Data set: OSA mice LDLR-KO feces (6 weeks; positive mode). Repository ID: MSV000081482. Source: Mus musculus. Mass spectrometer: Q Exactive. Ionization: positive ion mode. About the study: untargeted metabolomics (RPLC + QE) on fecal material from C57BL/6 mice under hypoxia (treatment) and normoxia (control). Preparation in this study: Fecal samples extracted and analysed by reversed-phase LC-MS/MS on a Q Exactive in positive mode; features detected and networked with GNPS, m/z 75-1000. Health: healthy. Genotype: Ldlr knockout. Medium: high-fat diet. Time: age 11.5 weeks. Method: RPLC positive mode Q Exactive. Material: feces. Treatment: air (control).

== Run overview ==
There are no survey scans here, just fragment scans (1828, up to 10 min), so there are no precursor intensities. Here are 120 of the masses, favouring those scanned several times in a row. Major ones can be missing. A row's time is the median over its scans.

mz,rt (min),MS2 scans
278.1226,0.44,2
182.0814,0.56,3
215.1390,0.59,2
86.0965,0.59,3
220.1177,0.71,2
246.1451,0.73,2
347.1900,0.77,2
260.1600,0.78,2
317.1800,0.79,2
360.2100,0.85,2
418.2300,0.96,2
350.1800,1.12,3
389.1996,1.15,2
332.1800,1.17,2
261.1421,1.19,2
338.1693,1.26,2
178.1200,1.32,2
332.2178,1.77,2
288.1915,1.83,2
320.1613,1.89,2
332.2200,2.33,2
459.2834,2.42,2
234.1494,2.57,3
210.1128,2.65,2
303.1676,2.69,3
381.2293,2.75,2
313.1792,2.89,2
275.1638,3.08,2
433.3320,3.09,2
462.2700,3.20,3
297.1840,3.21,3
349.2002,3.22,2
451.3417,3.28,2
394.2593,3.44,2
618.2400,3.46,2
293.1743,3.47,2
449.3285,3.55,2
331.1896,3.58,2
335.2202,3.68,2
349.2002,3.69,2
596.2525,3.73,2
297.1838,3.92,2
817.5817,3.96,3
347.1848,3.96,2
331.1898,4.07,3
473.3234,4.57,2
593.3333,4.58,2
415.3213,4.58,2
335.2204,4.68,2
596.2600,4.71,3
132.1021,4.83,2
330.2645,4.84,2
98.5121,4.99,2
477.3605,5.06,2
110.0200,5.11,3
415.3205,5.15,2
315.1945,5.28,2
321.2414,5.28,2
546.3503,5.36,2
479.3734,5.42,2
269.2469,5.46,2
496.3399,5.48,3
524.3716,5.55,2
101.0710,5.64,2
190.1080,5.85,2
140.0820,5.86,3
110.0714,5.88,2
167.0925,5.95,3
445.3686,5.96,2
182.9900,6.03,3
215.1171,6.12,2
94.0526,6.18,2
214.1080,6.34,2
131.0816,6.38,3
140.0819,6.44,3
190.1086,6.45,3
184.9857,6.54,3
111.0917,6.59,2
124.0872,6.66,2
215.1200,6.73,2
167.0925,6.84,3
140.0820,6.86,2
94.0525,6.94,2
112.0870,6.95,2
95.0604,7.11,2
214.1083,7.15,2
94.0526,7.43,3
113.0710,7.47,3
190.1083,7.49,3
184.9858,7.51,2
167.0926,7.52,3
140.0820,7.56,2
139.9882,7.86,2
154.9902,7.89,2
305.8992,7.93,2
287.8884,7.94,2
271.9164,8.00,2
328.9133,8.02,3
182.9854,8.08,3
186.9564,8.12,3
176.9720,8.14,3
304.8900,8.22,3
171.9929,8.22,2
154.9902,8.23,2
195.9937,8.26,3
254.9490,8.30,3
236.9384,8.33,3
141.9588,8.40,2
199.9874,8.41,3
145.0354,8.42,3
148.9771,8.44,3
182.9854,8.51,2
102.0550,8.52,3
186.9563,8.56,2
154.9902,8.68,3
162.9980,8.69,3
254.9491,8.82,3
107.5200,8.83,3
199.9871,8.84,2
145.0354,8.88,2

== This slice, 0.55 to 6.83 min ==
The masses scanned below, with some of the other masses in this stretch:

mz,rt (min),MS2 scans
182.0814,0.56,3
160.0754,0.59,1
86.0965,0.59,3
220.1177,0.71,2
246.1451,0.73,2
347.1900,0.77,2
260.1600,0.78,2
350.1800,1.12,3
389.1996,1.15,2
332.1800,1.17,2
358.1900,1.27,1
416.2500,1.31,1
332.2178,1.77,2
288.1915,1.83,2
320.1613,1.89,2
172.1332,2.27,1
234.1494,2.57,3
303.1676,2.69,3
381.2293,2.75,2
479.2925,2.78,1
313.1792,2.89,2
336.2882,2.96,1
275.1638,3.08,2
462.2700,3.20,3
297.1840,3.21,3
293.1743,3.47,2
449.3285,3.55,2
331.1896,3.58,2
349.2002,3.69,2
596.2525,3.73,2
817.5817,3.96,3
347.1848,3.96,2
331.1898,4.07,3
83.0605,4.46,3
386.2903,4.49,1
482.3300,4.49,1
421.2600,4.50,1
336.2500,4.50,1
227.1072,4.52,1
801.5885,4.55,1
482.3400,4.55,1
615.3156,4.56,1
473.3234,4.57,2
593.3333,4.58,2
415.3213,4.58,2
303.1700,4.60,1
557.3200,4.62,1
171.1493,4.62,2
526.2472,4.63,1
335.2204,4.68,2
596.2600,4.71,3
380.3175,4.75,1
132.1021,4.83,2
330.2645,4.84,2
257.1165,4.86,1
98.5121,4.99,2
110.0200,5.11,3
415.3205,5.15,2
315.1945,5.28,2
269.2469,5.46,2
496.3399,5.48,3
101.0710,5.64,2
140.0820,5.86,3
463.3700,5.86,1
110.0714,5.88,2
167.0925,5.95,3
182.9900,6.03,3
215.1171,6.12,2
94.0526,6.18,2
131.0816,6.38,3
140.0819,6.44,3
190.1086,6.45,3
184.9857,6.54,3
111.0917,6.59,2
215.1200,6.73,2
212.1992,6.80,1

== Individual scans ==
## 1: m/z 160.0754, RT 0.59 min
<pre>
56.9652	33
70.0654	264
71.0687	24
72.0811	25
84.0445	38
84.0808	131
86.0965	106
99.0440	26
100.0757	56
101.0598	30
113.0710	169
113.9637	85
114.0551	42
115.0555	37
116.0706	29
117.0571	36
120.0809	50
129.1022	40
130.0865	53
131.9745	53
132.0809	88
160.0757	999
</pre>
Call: Ion formula probably C10H10NO+.

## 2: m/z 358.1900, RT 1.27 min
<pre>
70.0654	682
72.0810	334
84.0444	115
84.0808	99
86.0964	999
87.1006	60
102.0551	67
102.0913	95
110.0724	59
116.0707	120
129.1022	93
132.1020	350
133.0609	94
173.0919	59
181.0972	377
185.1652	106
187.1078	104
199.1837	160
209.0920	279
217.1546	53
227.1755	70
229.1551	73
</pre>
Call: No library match. Formula: undetermined. Fragments with one fitting formula: 116.0707 C5H10NO2+, 102.0551 C4H8NO2+, 86.0964 C5H12N+, 84.0808 C5H10N+, 84.0444 C4H6NO+, 72.0810 C4H10N+, 70.0654 C4H8N+. Commonly read as 86.0964 (leucine or isoleucine immonium), 70.0654 (proline immonium), though other structures fit.

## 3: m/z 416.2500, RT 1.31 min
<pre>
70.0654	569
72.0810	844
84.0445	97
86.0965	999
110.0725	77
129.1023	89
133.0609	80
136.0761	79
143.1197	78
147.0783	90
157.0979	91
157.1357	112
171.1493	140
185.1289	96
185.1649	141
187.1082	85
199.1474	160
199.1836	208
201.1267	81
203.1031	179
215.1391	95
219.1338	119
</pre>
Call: Likely formula C18H33N5O6 ([M+H]+, ion C18H34N5O6+).
Fragment ions:
- 70.0654: C4H8N+
- 72.0810: C4H10N+
- 84.0445: C4H6NO+
- 86.0965: C5H12N+
- 129.1023: C6H13N2O+
- 133.0609: C4H9N2O3+
- 136.0761: C8H10NO+
- 157.0979: C7H13N2O2+
- 171.1493: C9H19N2O+
- 185.1289: C9H17N2O2+
- 185.1649: C10H21N2O+
- 187.1082: C8H15N2O3+
- 199.1474: C15H19+
- 201.1267: C14H17O+
- 203.1031: C8H15N2O4+
- 215.1391: C10H19N2O3+
- 219.1338: C9H19N2O4+

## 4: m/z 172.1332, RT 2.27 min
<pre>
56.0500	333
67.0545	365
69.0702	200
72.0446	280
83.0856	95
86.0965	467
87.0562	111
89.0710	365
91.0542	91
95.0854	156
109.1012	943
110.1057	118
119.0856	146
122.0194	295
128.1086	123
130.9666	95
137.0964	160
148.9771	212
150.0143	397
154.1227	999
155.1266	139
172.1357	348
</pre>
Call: Likely formula C9H17NO2 ([M+H]+, ion C9H18NO2+).
Fragment ions:
- 56.0500: C3H6N+
- 67.0545: C5H7+
- 69.0702: C5H9+
- 72.0446: C3H6NO+
- 83.0856: C6H11+ (C3H7NO2 lost)
- 86.0965: C5H12N+ (C4H6O2 lost)
- 91.0542: C7H7+
- 95.0854: C7H11+ (C2H7NO2 lost)
- 109.1012: C8H13+ (CH5NO2 lost)
- 119.0856: C9H11+ (2 H2O + NH3 lost)
- 137.0964: C9H13O+ (H2O + NH3 lost)
- 154.1227: C9H16NO+ (H2O lost)
Candidates for C9H17NO2 [M+H]+, with the chance of each:
- gabapentin, NCC1(CC(=O)O)CCCCC1 (34%)
- other (66%)

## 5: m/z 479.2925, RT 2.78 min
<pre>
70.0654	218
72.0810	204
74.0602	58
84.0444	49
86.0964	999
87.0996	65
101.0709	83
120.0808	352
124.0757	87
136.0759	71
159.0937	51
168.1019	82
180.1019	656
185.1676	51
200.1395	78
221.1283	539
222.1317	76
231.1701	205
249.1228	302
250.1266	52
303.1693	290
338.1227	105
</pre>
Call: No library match. Ranked ion formulas (unconfirmed): C26H43N2O4S+, score 0.17. Fragments with one fitting formula: 120.0808 C8H10N+, 101.0709 C4H9N2O+, 86.0964 C5H12N+, 74.0602 C3H8NO+, 72.0810 C4H10N+, 70.0654 C4H8N+. Commonly read as 120.0808 (phenylalanine immonium), 86.0964 (leucine or isoleucine immonium), 70.0654 (proline immonium), though other structures fit.

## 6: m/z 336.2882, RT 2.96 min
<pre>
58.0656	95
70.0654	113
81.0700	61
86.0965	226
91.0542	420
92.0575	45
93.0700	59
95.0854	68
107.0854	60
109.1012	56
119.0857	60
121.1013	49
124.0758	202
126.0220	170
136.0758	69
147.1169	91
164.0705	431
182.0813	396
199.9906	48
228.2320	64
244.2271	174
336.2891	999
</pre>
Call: Likely formula C21H38NO2 ([M]+, ion C21H38NO2+).
Fragment ions:
- 58.0656: C3H8N+
- 70.0654: C4H8N+
- 81.0700: C6H9+
- 86.0965: C5H12N+
- 91.0542: C7H7+
- 93.0700: C7H9+
- 95.0854: C7H11+
- 107.0854: C8H11+
- 109.1012: C8H13+
- 119.0857: C9H11+
- 121.1013: C9H13+
- 124.0758: C7H10NO+
- 136.0758: C8H10NO+
- 147.1169: C11H15+
- 228.2320: C14H30NO+
- 244.2271: C14H30NO2+ (C7H8 lost)
- 336.2891: C21H38NO2+ (precursor)
Candidates for C21H38NO2 [M]+, with the chance of each:
- C[N+](C)(CCCCCCCCCCC(O)CO)Cc1ccccc1 (in silico) (20%)
- other (80%)

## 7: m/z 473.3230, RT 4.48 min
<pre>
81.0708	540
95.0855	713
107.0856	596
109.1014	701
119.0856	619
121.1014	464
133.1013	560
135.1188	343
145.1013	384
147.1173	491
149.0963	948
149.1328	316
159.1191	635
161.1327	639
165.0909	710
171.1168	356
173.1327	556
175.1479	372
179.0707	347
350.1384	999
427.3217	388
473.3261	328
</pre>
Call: Likely formula C29H44O5 ([M+H]+, ion C29H45O5+).
Fragment ions:
- 81.0708: C6H9+
- 95.0855: C7H11+
- 107.0856: C8H11+
- 109.1014: C8H13+
- 119.0856: C9H11+
- 121.1014: C9H13+
- 133.1013: C10H13+
- 145.1013: C11H13+
- 147.1173: C11H15+
- 149.0963: C10H13O+
- 149.1328: C11H17+
- 161.1327: C12H17+
- 165.0909: C10H13O2+
- 171.1168: C13H15+
- 173.1327: C13H17+
- 175.1479: C13H19+
- 179.0707: C10H11O3+
- 427.3217: C28H43O3+ (CH2O2 lost)
- 473.3261: C29H45O5+ (precursor)

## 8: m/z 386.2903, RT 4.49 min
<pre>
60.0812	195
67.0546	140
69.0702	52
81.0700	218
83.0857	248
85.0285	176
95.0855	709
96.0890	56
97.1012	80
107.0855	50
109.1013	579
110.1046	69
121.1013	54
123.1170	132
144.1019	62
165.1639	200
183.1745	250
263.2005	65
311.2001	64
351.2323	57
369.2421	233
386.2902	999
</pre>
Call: Likely formula C21H39NO5 ([M+H]+, ion C21H40NO5+).
Fragment ions:
- 60.0812: C3H10N+
- 67.0546: C5H7+
- 69.0702: C5H9+
- 81.0700: C6H9+
- 83.0857: C6H11+
- 85.0285: C4H5O2+
- 95.0855: C7H11+
- 97.1012: C7H13+
- 107.0855: C8H11+
- 109.1013: C8H13+
- 121.1013: C9H13+
- 123.1170: C9H15+
- 144.1019: C7H14NO2+
- 165.1639: C12H21+
- 183.1745: C12H23O+
- 386.2902: C21H40NO5+ (precursor)

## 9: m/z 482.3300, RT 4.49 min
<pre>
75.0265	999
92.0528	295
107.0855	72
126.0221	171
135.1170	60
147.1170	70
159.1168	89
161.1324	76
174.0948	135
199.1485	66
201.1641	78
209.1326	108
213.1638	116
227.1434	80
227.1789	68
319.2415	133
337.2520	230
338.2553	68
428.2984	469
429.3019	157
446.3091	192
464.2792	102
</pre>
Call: Tentatively CSCCNC(=O)CCC(C)C1CCC2C3C(O)CC4CC(O)CCC4(C)C3CC(O)C12C or a related isomer (C27H47NO4S, [M+H]+). Likely class: Steroids and steroid derivatives.
Fragment ions:
- 75.0265: C3H7S+
- 92.0528: C3H10NS+
- 107.0855: C8H11+
- 126.0221: C2H8NO3S+
- 135.1170: C10H15+
- 147.1170: C11H15+
- 159.1168: C12H15+
- 161.1324: C12H17+
- 174.0948: C8H16NOS+
- 199.1485: C15H19+
- 201.1641: C15H21+
- 209.1326: C16H17+
- 213.1638: C16H21+
- 227.1434: C16H19O+
- 227.1789: C17H23+
- 319.2415: C24H31+
- 337.2520: C24H33O+
- 428.2984: C27H42NOS+ (3 H2O lost)
- 446.3091: C27H44NO2S+ (2 H2O lost)
Candidates for C27H47NO4S [M+H]+, with the chance of each:
- CSCCNC(=O)CCC(C)C1CCC2C3C(O)CC4CC(O)CCC4(C)C3CC(O)C12C (40%)
- CSCCNC(=O)CCC(C)C1CCC2C3C(O)C(O)C4CC(O)CCC4(C)C3CCC12C (13%)
- other (47%)

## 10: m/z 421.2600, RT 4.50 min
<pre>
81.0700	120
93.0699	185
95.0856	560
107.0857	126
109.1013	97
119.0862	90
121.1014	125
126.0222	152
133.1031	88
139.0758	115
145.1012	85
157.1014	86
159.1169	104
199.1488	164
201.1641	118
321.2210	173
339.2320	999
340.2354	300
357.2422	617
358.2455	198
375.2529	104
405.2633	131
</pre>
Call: Likely formula C24H36O6 ([M+H]+, ion C24H37O6+). Likely class: Steroids and steroid derivatives.
Fragment ions:
- 81.0700: C6H9+
- 93.0699: C7H9+
- 95.0856: C7H11+
- 107.0857: C8H11+
- 109.1013: C8H13+
- 119.0862: C9H11+
- 121.1014: C9H13+
- 139.0758: C8H11O2+
- 145.1012: C11H13+
- 157.1014: C12H13+
- 159.1169: C12H15+
- 199.1488: C15H19+
- 201.1641: C15H21+
- 321.2210: C23H29O+
- 339.2320: C23H31O2+
- 357.2422: C23H33O3+ (CH2O2 + H2O lost)
- 375.2529: C23H35O4+ (CH2O2 lost)

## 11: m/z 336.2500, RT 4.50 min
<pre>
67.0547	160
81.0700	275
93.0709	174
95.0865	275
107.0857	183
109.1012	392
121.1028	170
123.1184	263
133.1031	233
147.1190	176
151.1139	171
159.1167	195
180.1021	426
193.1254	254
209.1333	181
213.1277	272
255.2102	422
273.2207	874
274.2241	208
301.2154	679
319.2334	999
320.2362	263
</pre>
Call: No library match. Formula: undetermined. Fragments with one fitting formula: 109.1012 C8H13+, 107.0857 C8H11+, 95.0865 C7H11+, 93.0709 C7H9+, 81.0700 C6H9+, 67.0547 C5H7+.

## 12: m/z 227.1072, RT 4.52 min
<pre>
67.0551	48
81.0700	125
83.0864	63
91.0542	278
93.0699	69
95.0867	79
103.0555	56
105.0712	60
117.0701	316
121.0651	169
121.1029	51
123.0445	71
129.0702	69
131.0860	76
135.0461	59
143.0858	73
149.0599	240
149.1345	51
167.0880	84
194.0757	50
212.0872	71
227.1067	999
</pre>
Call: [M+H]+ of C15H14O2; best candidate, uncertain: Pinosylvin methyl ether, COc1cc(O)cc(C=Cc2ccccc2)c1.
Fragment ions:
- 67.0551: C5H7+
- 81.0700: C6H9+
- 91.0542: C7H7+
- 93.0699: C7H9+
- 95.0867: C7H11+
- 117.0701: C9H9+
- 121.0651: C8H9O+
- 123.0445: C7H7O2+
- 129.0702: C10H9+ (C5H6O2 lost)
- 131.0860: C10H11+ (C5H4O2 lost)
- 143.0858: C11H11+ (C4H4O2 lost)
- 149.0599: C9H9O2+ (C6H6 lost)
- 227.1067: C15H15O2+ (precursor)
Candidates for C15H14O2 [M+H]+, with the chance of each:
- Pinosylvin methyl ether, COc1cc(O)cc(C=Cc2ccccc2)c1 (53%)
- C=C1C(OC)=CC(=O)C1C=Cc1ccccc1 (4%)
- 5-methoxy-2-[(E)-2-phenylethenyl]phenol, COc1ccc(C=Cc2ccccc2)c(O)c1 (3%)
- other (40%)

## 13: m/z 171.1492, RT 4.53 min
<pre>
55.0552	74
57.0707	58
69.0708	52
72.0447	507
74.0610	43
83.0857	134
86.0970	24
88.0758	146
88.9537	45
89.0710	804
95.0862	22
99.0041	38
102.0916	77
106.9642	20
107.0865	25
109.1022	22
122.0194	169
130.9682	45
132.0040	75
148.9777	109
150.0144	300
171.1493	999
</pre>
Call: [M+H]+ of C9H18N2O; best candidate, uncertain: 3-Cyclohexyl-1,1-dimethylurea, CN(C)C(=O)NC1CCCCC1.
Fragment ions:
- 55.0552: C4H7+
- 57.0707: C4H9+
- 69.0708: C5H9+
- 72.0447: C3H6NO+ (C6H13N lost)
- 74.0610: C3H8NO+ (C6H11N lost)
- 83.0857: C6H11+ (C3H8N2O lost)
- 88.0758: C4H10NO+ (C5H9N lost)
- 89.0710: C3H9N2O+ (C6H10 lost)
- 102.0916: C5H12NO+ (C4H7N lost)
- 171.1493: C9H19N2O+ (precursor)
Candidates for C9H18N2O [M+H]+, with the chance of each:
- 3-Cyclohexyl-1,1-dimethylurea, CN(C)C(=O)NC1CCCCC1 (62%)
- other (38%)

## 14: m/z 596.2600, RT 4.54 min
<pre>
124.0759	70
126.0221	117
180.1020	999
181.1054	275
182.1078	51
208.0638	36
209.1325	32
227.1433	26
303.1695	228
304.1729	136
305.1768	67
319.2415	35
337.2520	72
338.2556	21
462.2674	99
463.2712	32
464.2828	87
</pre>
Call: Tentatively 3-Sulfocholyltaurine, CC(CCC(=O)NCCS(=O)(=O)O)C1CCC2C3C(O)CC4CC(OS(=O)(=O)O)CCC4(C)C3CC(O)C12C or a related isomer (C26H45NO10S2, [M+H]+). Likely class: Steroids and steroid derivatives. A better scan would help confirm this.
Fragment ions:
- 124.0759: C7H10NO+
- 126.0221: C2H8NO3S+
- 180.1020: C10H14NO2+
- 304.1729: C18H26NOS+
- 337.2520: C24H33O+
- 464.2828: C22H42NO9+
Candidates for C26H45NO10S2 [M+H]+, with the chance of each:
- 3-Sulfocholyltaurine, CC(CCC(=O)NCCS(=O)(=O)O)C1CCC2C3C(O)CC4CC(OS(=O)(=O)O)CCC4(C)C3CC(O)C12C (13%)
- CC(CCC(=O)NCCS(=O)(=O)O)C1CCC2C3C(OS(=O)(=O)O)CC4CC(O)CCC4(C)C3CC(O)C12C (8%)
- CC(CCC(=O)NCCS(=O)(=O)O)C1CCC2C3C(OS(=O)(=O)O)C(O)C4CC(O)CCC4(C)C3CCC12C (3%)
- other (76%)

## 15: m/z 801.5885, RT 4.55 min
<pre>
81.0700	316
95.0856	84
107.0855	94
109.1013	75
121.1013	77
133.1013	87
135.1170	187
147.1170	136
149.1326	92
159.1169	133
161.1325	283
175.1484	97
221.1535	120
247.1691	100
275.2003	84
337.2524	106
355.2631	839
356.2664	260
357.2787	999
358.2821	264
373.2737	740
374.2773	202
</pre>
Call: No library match. Formula: undetermined. Fragments with one fitting formula: 161.1325 C12H17+, 159.1169 C12H15+, 149.1326 C11H17+, 147.1170 C11H15+, 135.1170 C10H15+, 133.1013 C10H13+, 121.1013 C9H13+, 109.1013 C8H13+, 107.0855 C8H11+, 95.0856 C7H11+, 81.0700 C6H9+.

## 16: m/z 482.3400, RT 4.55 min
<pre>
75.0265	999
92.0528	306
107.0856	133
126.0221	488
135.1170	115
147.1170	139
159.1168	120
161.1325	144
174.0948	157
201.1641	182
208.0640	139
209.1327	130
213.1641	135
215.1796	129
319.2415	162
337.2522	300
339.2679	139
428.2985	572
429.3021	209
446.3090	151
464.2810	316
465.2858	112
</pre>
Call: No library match. Formula: undetermined. Fragments with one fitting formula: 161.1325 C12H17+, 159.1168 C12H15+, 147.1170 C11H15+, 135.1170 C10H15+, 107.0856 C8H11+.

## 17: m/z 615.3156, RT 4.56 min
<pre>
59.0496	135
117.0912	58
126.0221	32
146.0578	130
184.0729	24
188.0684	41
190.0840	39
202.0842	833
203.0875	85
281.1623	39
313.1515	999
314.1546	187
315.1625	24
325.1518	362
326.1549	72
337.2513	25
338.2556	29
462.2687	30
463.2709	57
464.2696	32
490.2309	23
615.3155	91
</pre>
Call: [M+Na]+ of C33H44N4O6, probably Urobilinogen, CCC1=C(C)C(Cc2[nH]c(Cc3[nH]c(CC4NC(=O)C(C)=C4CC)c(C)c3CCC(=O)O)c(CCC(=O)O)c2C)NC1=O. Likely class: Tetrapyrroles and derivatives.
Fragment ions:
- 59.0496: C3H7O+
- 117.0912: C6H13O2+
- 146.0578: C7H9NNaO+
- 188.0684: C9H11NNaO2+
- 202.0842: C10H13NNaO2+
- 615.3155: C33H44N4NaO6+ (precursor)
Candidates for C33H44N4O6 [M+Na]+, with the chance of each:
- Urobilinogen, CCC1=C(C)C(Cc2[nH]c(Cc3[nH]c(CC4NC(=O)C(C)=C4CC)c(C)c3CCC(=O)O)c(CCC(=O)O)c2C)NC1=O (72%)
- CCC1=C(C)C(Cc2[nH]c(Cc3[nH]c(CC4NC(=O)C(CC)=C4C)c(C)c3CCC(=O)O)c(CCC(=O)O)c2C)NC1=O (8%)
- other (20%)

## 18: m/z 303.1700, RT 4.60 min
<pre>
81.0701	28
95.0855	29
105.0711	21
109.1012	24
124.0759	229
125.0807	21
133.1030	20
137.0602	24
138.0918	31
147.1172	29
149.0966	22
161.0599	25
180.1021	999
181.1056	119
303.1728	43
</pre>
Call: Ion formula probably C17H23N2O3+.
Fragment ions:
- 124.0759: C7H10NO+
- 180.1021: C10H14NO2+
- 303.1728: C17H23N2O3+ (precursor)

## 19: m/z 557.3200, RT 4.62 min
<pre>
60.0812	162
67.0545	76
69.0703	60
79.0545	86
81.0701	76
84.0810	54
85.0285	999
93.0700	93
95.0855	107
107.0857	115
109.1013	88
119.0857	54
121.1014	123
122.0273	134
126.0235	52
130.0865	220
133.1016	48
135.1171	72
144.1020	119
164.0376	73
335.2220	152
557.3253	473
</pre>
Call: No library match. Formula: undetermined. Fragments with one fitting formula: 135.1171 C10H15+, 121.1014 C9H13+, 119.0857 C9H11+, 109.1013 C8H13+, 107.0857 C8H11+, 95.0855 C7H11+, 93.0700 C7H9+, 85.0285 C4H5O2+, 84.0810 C5H10N+, 81.0701 C6H9+, 79.0545 C6H7+, 69.0703 C5H9+, 67.0545 C5H7+, 60.0812 C3H10N+. Commonly read as 85.0285 (the acylcarnitine marker), though other structures fit.

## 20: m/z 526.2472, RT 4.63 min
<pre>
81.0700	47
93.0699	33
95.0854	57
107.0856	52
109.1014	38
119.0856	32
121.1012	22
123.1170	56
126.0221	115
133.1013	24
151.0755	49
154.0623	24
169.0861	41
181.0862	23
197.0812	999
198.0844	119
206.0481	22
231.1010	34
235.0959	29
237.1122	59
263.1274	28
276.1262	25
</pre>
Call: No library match. Formula: undetermined. Fragments with one fitting formula: 123.1170 C9H15+, 107.0856 C8H11+, 95.0854 C7H11+.

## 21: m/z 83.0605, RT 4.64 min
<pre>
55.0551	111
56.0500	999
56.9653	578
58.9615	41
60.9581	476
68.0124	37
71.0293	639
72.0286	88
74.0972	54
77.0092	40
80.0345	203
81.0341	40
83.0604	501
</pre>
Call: The ion is C4H7N2+. A better scan would help confirm this. Some main peaks are unassigned, so the spectrum may be mixed.

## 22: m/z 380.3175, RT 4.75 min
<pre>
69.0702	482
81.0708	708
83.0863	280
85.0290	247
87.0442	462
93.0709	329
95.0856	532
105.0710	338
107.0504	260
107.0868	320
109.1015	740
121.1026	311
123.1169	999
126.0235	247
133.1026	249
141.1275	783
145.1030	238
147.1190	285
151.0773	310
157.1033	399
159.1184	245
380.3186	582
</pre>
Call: Ion formula probably C23H42NO3+.
Fragment ions:
- 69.0702: C5H9+
- 81.0708: C6H9+
- 83.0863: C6H11+
- 85.0290: C4H5O2+
- 87.0442: C4H7O2+
- 93.0709: C7H9+
- 95.0856: C7H11+
- 105.0710: C8H9+
- 107.0504: C7H7O+
- 107.0868: C8H11+
- 109.1015: C8H13+
- 123.1169: C9H15+
- 141.1275: C9H17O+
- 380.3186: C23H42NO3+ (precursor)

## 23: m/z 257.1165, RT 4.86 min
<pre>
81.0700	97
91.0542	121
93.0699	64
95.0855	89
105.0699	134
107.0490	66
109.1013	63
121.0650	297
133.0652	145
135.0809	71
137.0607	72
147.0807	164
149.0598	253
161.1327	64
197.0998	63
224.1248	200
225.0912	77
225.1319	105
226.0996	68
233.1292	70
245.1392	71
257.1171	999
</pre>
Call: Tentatively 3-methoxy-5-[(E)-2-(4-methoxyphenyl)ethenyl]phenol, COc1ccc(C=Cc2cc(O)cc(OC)c2)cc1 or a related isomer (C16H16O3, [M+H]+). Likely class: Stilbenes.
Fragment ions:
- 81.0700: C6H9+
- 91.0542: C7H7+
- 93.0699: C7H9+
- 95.0855: C7H11+
- 105.0699: C8H9+
- 107.0490: C7H7O+
- 109.1013: C8H13+
- 121.0650: C8H9O+
- 133.0652: C9H9O+
- 135.0809: C9H11O+
- 137.0607: C8H9O2+
- 147.0807: C10H11O+
- 149.0598: C9H9O2+
- 225.0912: C15H13O2+ (CH4O lost)
- 226.0996: C15H14O2+•
- 257.1171: C16H17O3+ (precursor)

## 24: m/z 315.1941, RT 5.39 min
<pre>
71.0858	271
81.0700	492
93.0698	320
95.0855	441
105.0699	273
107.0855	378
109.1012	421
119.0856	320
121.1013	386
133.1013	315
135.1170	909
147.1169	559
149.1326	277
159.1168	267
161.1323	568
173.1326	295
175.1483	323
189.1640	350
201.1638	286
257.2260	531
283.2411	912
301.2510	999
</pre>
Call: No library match. Formula: undetermined. Fragments with one fitting formula: 173.1326 C13H17+, 161.1323 C12H17+, 159.1168 C12H15+, 149.1326 C11H17+, 147.1169 C11H15+, 135.1170 C10H15+, 133.1013 C10H13+, 121.1013 C9H13+, 119.0856 C9H11+, 109.1012 C8H13+, 107.0855 C8H11+, 105.0699 C8H9+, 95.0855 C7H11+, 93.0698 C7H9+, 81.0700 C6H9+, 71.0858 C5H11+.

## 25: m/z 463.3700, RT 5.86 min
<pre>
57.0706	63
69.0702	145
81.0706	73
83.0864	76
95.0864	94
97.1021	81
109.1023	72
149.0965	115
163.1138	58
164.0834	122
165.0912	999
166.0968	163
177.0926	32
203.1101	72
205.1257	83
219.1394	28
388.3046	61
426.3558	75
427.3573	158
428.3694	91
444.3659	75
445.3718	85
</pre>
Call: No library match. Formula: undetermined. Fragments with one fitting formula: 109.1023 C8H13+, 97.1021 C7H13+, 95.0864 C7H11+, 83.0864 C6H11+, 81.0706 C6H9+, 69.0702 C5H9+, 57.0706 C4H9+.

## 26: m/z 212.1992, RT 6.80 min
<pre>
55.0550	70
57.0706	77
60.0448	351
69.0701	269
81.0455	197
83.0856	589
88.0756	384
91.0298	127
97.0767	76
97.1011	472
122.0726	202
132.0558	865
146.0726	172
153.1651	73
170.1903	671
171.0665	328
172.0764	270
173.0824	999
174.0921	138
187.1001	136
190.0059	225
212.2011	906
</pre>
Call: Ion formula probably C13H26NO+.

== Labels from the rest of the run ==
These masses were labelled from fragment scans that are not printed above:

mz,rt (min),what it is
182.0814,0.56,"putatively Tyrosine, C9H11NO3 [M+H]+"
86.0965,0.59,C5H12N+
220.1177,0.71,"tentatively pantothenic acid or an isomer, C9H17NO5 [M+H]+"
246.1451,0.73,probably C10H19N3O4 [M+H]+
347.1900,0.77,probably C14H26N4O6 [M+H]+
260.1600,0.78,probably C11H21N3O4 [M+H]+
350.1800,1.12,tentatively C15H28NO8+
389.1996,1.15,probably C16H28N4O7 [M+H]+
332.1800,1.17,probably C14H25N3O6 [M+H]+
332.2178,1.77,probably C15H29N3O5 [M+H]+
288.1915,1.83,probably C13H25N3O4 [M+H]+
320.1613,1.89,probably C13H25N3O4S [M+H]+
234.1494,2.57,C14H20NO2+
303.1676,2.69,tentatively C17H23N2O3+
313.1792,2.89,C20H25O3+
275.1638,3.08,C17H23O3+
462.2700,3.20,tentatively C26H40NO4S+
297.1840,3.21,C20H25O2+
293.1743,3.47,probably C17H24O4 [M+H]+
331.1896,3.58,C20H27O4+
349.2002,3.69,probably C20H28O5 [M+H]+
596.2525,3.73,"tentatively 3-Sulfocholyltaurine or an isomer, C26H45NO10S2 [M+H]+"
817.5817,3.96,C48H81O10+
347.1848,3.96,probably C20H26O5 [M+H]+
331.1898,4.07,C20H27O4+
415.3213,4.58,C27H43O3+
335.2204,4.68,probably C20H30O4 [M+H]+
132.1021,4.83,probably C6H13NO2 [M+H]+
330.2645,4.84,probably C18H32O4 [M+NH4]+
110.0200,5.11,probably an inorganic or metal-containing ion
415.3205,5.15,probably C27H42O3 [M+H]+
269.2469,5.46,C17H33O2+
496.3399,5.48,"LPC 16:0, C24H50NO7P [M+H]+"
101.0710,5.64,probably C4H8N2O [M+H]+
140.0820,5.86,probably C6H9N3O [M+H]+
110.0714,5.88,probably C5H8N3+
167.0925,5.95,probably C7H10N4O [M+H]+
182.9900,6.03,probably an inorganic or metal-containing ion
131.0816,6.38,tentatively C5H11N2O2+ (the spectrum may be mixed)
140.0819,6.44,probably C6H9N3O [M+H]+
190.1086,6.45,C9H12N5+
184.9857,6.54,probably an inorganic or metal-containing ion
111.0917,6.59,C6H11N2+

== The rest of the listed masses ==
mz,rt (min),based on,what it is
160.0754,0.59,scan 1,tentatively C10H10NO+
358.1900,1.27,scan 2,unlabelled
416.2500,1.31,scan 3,probably C18H33N5O6 [M+H]+
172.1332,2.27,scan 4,probably C9H17NO2 [M+H]+
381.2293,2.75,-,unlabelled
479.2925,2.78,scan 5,unlabelled
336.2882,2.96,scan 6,probably C21H38NO2 [M]+
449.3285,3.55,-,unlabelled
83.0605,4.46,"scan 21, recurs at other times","probably C4H7N2+ (the spectrum may be mixed) (perhaps background, or a peak's tail)"
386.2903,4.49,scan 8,probably C21H39NO5 [M+H]+
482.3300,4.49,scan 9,"tentatively CSCCNC(=O)CCC(C)C1CCC2C3C(O)CC4CC(O)CCC4(C)C3CC(O)C12C or an isomer, C27H47NO4S [M+H]+"
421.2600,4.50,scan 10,probably C24H36O6 [M+H]+
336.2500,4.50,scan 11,unlabelled
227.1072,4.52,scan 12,"tentatively Pinosylvin methyl ether, C15H14O2 [M+H]+"
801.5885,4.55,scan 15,unlabelled
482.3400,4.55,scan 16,unlabelled
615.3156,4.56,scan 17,"likely Urobilinogen, C33H44N4O6 [M+Na]+"
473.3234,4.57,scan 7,probably C29H44O5 [M+H]+
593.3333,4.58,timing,probably [M+H]+ of the molecule that gives 615.3156 (likely Urobilinogen)
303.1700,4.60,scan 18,tentatively C17H23N2O3+
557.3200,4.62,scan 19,unlabelled
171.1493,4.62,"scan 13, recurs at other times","tentatively 3-Cyclohexyl-1,1-dimethylurea, C9H18N2O [M+H]+ (perhaps background, or a peak's tail)"
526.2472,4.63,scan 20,unlabelled
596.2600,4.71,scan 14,"tentatively 3-Sulfocholyltaurine or an isomer, C26H45NO10S2 [M+H]+"
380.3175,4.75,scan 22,tentatively C23H42NO3+
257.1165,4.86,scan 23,"tentatively 3-methoxy-5-[(E)-2-(4-methoxyphenyl)ethenyl]phenol or an isomer, C16H16O3 [M+H]+"
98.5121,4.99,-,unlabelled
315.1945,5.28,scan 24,unlabelled
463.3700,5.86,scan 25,unlabelled
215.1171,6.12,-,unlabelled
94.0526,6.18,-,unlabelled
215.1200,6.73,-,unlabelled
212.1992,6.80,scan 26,tentatively C13H26NO+

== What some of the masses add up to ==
- At 4.56 min, 2 masses probably come from one molecule, likely Urobilinogen (C33H44N4O6): 615.3156 [M+Na]+ and 593.3333 [M+H]+.